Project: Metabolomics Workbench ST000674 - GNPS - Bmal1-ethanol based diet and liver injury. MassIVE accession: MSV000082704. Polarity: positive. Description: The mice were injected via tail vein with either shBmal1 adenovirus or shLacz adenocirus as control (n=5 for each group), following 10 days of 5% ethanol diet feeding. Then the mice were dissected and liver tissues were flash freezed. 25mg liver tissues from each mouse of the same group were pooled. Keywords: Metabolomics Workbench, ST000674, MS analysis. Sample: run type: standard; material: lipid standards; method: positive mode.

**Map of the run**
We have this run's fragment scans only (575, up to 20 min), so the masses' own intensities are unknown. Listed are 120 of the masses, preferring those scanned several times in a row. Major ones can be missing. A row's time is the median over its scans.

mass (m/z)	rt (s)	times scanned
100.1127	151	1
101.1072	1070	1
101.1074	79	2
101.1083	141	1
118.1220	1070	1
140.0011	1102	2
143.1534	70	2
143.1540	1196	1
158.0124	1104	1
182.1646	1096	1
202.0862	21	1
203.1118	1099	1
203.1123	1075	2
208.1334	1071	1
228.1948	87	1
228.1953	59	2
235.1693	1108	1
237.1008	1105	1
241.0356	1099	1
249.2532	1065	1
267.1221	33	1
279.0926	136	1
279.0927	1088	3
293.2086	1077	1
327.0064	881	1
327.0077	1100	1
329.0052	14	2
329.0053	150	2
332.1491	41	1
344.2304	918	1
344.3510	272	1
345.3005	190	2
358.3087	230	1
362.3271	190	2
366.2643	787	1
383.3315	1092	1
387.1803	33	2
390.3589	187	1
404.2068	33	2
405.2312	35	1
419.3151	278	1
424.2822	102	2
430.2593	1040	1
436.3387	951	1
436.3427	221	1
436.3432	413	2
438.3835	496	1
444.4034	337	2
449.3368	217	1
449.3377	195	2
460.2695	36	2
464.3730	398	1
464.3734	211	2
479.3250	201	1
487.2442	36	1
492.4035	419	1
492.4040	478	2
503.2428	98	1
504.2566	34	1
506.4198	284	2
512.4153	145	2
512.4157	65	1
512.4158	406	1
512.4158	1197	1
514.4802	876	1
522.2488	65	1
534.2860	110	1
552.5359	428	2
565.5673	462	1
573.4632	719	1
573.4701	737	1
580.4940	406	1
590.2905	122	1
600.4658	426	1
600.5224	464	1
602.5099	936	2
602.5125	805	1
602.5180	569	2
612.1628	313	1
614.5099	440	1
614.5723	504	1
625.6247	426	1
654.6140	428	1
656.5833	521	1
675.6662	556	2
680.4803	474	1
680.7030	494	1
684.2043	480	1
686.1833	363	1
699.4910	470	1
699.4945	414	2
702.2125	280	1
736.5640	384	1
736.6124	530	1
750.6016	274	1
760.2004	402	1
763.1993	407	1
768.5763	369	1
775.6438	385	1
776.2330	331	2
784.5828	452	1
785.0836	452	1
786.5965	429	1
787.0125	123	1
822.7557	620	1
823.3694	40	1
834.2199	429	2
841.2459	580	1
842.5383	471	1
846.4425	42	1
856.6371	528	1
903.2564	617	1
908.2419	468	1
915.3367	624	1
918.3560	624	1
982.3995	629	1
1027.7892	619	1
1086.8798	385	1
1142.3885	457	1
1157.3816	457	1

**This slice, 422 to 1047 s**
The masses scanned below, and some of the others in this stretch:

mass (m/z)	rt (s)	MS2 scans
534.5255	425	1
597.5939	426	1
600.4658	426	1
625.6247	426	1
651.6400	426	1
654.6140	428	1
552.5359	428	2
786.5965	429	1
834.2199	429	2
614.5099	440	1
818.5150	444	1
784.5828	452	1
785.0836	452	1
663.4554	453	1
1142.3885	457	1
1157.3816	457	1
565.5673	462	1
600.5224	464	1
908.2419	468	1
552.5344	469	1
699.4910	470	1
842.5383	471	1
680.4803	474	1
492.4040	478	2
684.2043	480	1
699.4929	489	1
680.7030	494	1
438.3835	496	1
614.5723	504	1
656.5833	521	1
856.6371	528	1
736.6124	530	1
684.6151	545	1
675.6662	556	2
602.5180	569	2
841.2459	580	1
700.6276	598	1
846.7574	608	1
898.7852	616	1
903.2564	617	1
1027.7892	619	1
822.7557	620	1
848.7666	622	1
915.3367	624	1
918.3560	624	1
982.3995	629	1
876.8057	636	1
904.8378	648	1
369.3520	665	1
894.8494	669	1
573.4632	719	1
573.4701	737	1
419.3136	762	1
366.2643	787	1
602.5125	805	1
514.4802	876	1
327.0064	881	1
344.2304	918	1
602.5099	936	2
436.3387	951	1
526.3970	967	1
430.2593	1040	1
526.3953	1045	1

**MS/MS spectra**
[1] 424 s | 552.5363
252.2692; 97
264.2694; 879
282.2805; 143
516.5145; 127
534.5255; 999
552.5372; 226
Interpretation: Cer 18:1;O2/17:0, C35H69NO3, [M+H]+; ceramide by its class-specific fragments. Double-bond positions are not determined.
Fragment ions: 552.5372: precursor | 534.5255: C35H68NO2+ | 516.5145: C35H66NO+ | 282.2805: C18H36NO+ | 264.2694: C18H34N+ | 252.2692: C17H34N+

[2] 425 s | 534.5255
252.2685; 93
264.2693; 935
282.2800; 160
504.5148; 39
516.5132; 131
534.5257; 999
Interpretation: Comes out with scan 1, and the two masses fit one molecule, C35H69NO3, as [M+H]+ there and [M+H-H2O]+ here. So this ion is probably C35H68NO2+.
Fragment ions: 534.5257: precursor | 516.5132: C35H66NO+ | 504.5148: C34H66NO+ | 282.2800: C18H36NO+ | 264.2693: C18H34N+ | 252.2685: C17H34N+

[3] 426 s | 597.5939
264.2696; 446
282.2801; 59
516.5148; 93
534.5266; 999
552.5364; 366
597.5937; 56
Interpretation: Best ion formula, uncertain: C37H77N2O3+. (p = 0.81).
Fragment ions: 597.5937: precursor | 552.5364: C35H70NO3+ | 534.5266: C35H68NO2+ | 516.5148: C35H66NO+ | 282.2801: C18H36NO+ | 264.2696: C18H34N+

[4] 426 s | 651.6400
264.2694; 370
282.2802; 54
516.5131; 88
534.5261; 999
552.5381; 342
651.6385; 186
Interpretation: [M+NH4]+ of Cer 41:2;O2, C41H79NO3. (p = 0.91).
Fragment ions: 651.6385: precursor | 552.5381: C35H70NO3+ | 534.5261: C35H68NO2+ | 282.2802: C18H36NO+ | 264.2694: C18H34N+

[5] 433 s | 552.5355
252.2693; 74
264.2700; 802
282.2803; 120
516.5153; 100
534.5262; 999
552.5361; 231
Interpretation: [M+H]+ of Cer 18:1;O2/17:0, C35H69NO3 (rule-based lipid annotation).
Fragment ions: 552.5361: precursor | 534.5262: C35H68NO2+ | 516.5153: C35H66NO+ | 282.2803: C18H36NO+ | 264.2700: C18H34N+ | 252.2693: C17H34N+

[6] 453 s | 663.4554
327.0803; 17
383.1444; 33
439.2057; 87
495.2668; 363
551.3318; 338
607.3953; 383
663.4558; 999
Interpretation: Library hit: Tris(2,4-di-tert-butylphenyl)phosphate; C42H63O4P; [M+H]+; CC(C)(C)c1ccc(OP(=O)(Oc2ccc(C(C)(C)C)cc2C(C)(C)C)Oc2ccc(C(C)(C)C)cc2C(C)(C)C)c(C(C)(C)C)c1. Belongs to Organic acids and derivatives > Organic phosphoric acids and derivatives.
Fragment ions: 663.4558: precursor | 551.3318: C34H48O4P+ | 495.2668: C30H40O4P+ | 439.2057: C26H32O4P+

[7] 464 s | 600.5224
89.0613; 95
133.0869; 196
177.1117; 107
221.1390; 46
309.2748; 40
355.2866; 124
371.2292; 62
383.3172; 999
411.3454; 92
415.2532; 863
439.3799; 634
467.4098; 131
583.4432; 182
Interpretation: [M+NH4]+ of TG 32:0, C35H66O6 (rule-based lipid annotation). Sum composition; the individual chains are not resolved.
Fragment ions: 467.4098: C29H55O4+ | 439.3799: C27H51O4+ | 383.3172: C23H43O4+ | 355.2866: C21H39O4+

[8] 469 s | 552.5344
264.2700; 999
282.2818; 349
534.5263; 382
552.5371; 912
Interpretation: Level 3: Cer 18:1;O2/17:0 | C35H69NO3 | [M+H]+. Double-bond positions are not determined.
Fragment ions: 552.5371: precursor | 534.5263: C35H68NO2+ | 264.2700: C18H34N+

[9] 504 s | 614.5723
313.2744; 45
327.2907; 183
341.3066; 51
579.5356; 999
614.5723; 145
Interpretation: Best ion formula, uncertain: C37H76NO5+.
Fragment ions: 614.5723: precursor | 579.5356: C37H71O4+ | 341.3066: C21H41O3+ | 327.2907: C20H39O3+ | 313.2744: C19H37O3+

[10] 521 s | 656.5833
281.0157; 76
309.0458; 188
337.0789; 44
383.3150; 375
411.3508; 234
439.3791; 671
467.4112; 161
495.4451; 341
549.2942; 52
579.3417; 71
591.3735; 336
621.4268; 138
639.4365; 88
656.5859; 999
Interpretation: triacylglycerol; TG 36:0; C39H74O6; [M+NH4]+.
Fragment ions: 656.5859: precursor | 467.4112: C29H55O4+ | 439.3791: C27H51O4+ | 383.3150: C23H43O4+

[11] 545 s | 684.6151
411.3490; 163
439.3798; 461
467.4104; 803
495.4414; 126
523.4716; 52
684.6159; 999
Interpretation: Lipid: TG 38:0 (C41H78O6, [M+NH4]+).
Fragment ions: 684.6159: precursor | 523.4716: C33H63O4+ | 495.4414: C31H59O4+ | 467.4104: C29H55O4+ | 439.3798: C27H51O4+ | 411.3490: C25H47O4+

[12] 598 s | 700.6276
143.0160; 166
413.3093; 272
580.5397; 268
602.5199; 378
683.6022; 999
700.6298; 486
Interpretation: Ion formula C42H86NO4S+; adduct and structure open. (p = 0.92).
Fragment ions: 700.6298: precursor | 683.6022: C42H83O4S+ | 602.5199: C35H72NO4S+ | 143.0160: C6H7O2S+

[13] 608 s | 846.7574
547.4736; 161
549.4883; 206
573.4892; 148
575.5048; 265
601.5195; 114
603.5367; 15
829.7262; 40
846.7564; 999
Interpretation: triacylglycerol; TG 50:3; C53H96O6; [M+NH4]+. Sum composition; the individual chains are not resolved.
Fragment ions: 846.7564: precursor | 603.5367: C39H71O4+ | 601.5195: C39H69O4+ | 575.5048: C37H67O4+ | 573.4892: C37H65O4+ | 549.4883: C35H65O4+ | 547.4736: C35H63O4+

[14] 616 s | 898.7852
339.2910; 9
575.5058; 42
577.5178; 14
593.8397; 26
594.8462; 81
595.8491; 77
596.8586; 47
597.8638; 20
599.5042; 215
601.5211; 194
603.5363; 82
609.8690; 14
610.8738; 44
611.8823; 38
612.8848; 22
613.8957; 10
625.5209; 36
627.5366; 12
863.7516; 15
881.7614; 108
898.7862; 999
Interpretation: triacylglycerol; TG 54:5; C57H100O6; [M+NH4]+. Sum composition; the individual chains are not resolved.
Fragment ions: 898.7862: precursor | 881.7614: C57H101O6+ | 863.7516: C57H99O5+ | 627.5366: C41H71O4+ | 625.5209: C41H69O4+ | 603.5363: C39H71O4+ | 601.5211: C39H69O4+ | 599.5042: C39H67O4+ | 575.5058: C37H67O4+ | 339.2910: C21H39O3+

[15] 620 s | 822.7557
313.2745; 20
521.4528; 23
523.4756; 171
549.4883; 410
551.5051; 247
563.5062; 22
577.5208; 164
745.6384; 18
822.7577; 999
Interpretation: Level 3: TG 48:1 | C51H96O6 | [M+NH4]+.
Fragment ions: 822.7577: precursor | 577.5208: C37H69O4+ | 563.5062: C36H67O4+ | 551.5051: C35H67O4+ | 549.4883: C35H65O4+ | 523.4756: C33H63O4+ | 313.2745: C19H37O3+

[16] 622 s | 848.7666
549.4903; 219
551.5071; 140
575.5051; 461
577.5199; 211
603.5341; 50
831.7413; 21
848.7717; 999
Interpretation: Best ion formula, uncertain: C53H102NO6+.
Fragment ions: 848.7717: precursor | 603.5341: C39H71O4+ | 577.5199: C37H69O4+ | 575.5051: C37H67O4+ | 551.5071: C35H67O4+ | 549.4903: C35H65O4+

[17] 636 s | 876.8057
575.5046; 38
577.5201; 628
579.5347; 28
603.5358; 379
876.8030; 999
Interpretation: Lipid: TG 52:2 (C55H102O6, [M+NH4]+). Sum composition; the individual chains are not resolved.
Fragment ions: 876.8030: precursor | 603.5358: C39H71O4+ | 579.5347: C37H71O4+ | 577.5201: C37H69O4+ | 575.5046: C37H67O4+

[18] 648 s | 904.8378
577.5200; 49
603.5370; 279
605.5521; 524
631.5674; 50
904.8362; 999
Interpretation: Lipid: TG 54:2 (C57H106O6, [M+NH4]+).
Fragment ions: 904.8362: precursor | 631.5674: C41H75O4+ | 605.5521: C39H73O4+ | 603.5370: C39H71O4+ | 577.5200: C37H69O4+

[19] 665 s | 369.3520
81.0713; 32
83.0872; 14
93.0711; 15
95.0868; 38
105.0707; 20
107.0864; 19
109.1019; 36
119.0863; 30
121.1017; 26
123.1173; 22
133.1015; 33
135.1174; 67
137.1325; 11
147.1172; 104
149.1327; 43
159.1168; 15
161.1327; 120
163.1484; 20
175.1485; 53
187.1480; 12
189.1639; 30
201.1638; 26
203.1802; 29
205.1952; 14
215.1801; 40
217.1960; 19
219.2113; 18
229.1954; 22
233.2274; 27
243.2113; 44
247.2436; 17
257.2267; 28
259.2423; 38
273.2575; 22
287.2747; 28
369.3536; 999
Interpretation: Ion formula C27H45+; adduct and structure open. (p = 1.00). Likely class: Steroids and steroid derivatives.
Fragment ions: 369.3536: precursor | 287.2747: C21H35+ | 273.2575: C20H33+ | 259.2423: C19H31+ | 257.2267: C19H29+ | 247.2436: C18H31+ | 243.2113: C18H27+ | 233.2274: C17H29+ | 229.1954: C17H25+ | 219.2113: C16H27+ | 217.1960: C16H25+ | 215.1801: C16H23+ | 205.1952: C15H25+ | 203.1802: C15H23+ | 201.1638: C15H21+ | 189.1639: C14H21+ | 187.1480: C14H19+ | 175.1485: C13H19+ | 163.1484: C12H19+ | 161.1327: C12H17+ | 159.1168: C12H15+ | 149.1327: C11H17+ | 147.1172: C11H15+ | 137.1325: C10H17+ | 135.1174: C10H15+ | 133.1015: C10H13+ | 123.1173: C9H15+ | 121.1017: C9H13+ | 119.0863: C9H11+ | 109.1019: C8H13+ | 107.0864: C8H11+ | 105.0707: C8H9+ | 93.0711: C7H9+

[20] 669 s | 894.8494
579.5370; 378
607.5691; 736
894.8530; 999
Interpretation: Likely formula C56H108O6 ([M+NH4]+, ion C56H112NO6+). (p = 1.00). Likely class: Glycerolipids.
Fragment ions: 894.8530: precursor | 607.5691: C39H75O4+ | 579.5370: C37H71O4+

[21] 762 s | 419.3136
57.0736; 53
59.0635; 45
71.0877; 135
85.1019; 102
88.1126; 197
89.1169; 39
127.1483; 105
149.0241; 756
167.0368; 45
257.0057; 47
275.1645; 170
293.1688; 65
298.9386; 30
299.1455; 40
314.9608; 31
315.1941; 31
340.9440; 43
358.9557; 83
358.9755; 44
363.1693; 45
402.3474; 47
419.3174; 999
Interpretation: Likely formula C26H42O4 ([M+H]+, ion C26H43O4+). (p = 0.96). Likely class: Benzene and substituted derivatives.
Fragment ions: 419.3174: precursor | 275.1645: C17H23O3+ | 149.0241: C8H5O3+ | 127.1483: C9H19+ | 85.1019: C6H13+

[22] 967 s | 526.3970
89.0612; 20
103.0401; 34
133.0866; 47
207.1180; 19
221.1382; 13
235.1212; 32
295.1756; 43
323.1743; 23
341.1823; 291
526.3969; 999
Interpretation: Likely formula C26H52O9 ([M+NH4]+, ion C26H56NO9+). (p = 0.91).
Fragment ions: 526.3969: precursor | 341.1823: C14H29O9+ | 295.1756: C13H27O7+ | 235.1212: C13H17NO3+• | 221.1382: C10H21O5+ | 207.1180: C16H15+ | 133.0866: C6H13O3+ | 103.0401: C4H7O3+

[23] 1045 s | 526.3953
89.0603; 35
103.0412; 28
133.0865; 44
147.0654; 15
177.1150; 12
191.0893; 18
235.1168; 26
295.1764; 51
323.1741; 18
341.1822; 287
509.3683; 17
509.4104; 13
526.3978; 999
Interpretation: Likely formula C26H52O9 ([M+NH4]+, ion C26H56NO9+). (p = 0.91).
Fragment ions: 526.3978: precursor | 509.3683: C26H53O9+ | 341.1822: C14H29O9+ | 295.1764: C13H27O7+ | 147.0654: C6H11O4+ | 133.0865: C6H13O3+ | 89.0603: C4H9O2+

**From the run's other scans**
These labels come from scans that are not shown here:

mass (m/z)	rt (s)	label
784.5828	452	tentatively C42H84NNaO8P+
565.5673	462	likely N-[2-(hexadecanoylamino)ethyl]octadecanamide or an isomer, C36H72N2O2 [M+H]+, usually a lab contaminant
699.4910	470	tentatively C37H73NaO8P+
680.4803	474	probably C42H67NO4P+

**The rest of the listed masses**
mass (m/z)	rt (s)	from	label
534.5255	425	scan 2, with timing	probably [M+H-H2O]+ of the molecule that gives 552.5359 (Cer 18:1;O2/17:0)
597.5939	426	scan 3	tentatively C37H77N2O3+
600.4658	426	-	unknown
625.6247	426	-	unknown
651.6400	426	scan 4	Cer 41:2;O2, C41H79NO3 [M+NH4]+
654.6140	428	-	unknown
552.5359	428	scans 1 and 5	Cer 18:1;O2/17:0, C35H69NO3 [M+H]+
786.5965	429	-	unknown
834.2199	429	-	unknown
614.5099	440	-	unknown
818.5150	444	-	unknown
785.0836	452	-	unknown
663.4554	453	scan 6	putatively Tris(2,4-di-tert-butylphenyl)phosphate, C42H63O4P [M+H]+, usually a lab contaminant
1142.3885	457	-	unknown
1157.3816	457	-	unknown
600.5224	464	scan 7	TG 32:0, C35H66O6 [M+NH4]+
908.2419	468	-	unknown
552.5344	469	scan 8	Cer 18:1;O2/17:0, C35H69NO3 [M+H]+
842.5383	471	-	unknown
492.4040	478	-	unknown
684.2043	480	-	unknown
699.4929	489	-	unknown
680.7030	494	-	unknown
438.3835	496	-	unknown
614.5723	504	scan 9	tentatively C37H76NO5+
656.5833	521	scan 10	TG 36:0, C39H74O6 [M+NH4]+
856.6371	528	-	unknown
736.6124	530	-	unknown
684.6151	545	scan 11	TG 38:0, C41H78O6 [M+NH4]+
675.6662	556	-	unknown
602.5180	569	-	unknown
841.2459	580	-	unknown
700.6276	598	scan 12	C42H86NO4S+
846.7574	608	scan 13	TG 50:3, C53H96O6 [M+NH4]+
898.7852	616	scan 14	TG 54:5, C57H100O6 [M+NH4]+
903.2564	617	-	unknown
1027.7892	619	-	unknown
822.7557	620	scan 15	TG 48:1, C51H96O6 [M+NH4]+
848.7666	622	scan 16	tentatively C53H102NO6+
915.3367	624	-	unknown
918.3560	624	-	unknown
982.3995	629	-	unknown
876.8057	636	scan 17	TG 52:2, C55H102O6 [M+NH4]+
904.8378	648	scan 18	TG 54:2, C57H106O6 [M+NH4]+
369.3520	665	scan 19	C27H45+
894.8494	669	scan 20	probably C56H108O6 [M+NH4]+
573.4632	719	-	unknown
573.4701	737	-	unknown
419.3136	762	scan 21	probably C26H42O4 [M+H]+
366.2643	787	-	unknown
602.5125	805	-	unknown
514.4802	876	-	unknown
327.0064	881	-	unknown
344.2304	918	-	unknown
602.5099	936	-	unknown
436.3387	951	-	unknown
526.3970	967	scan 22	probably C26H52O9 [M+NH4]+
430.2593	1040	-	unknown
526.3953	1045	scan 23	probably C26H52O9 [M+NH4]+

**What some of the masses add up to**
- At 428 s, 2 masses probably come from one molecule, Cer 18:1;O2/17:0 (C35H69NO3): 552.5359 [M+H]+ and 534.5255 [M+H-H2O]+.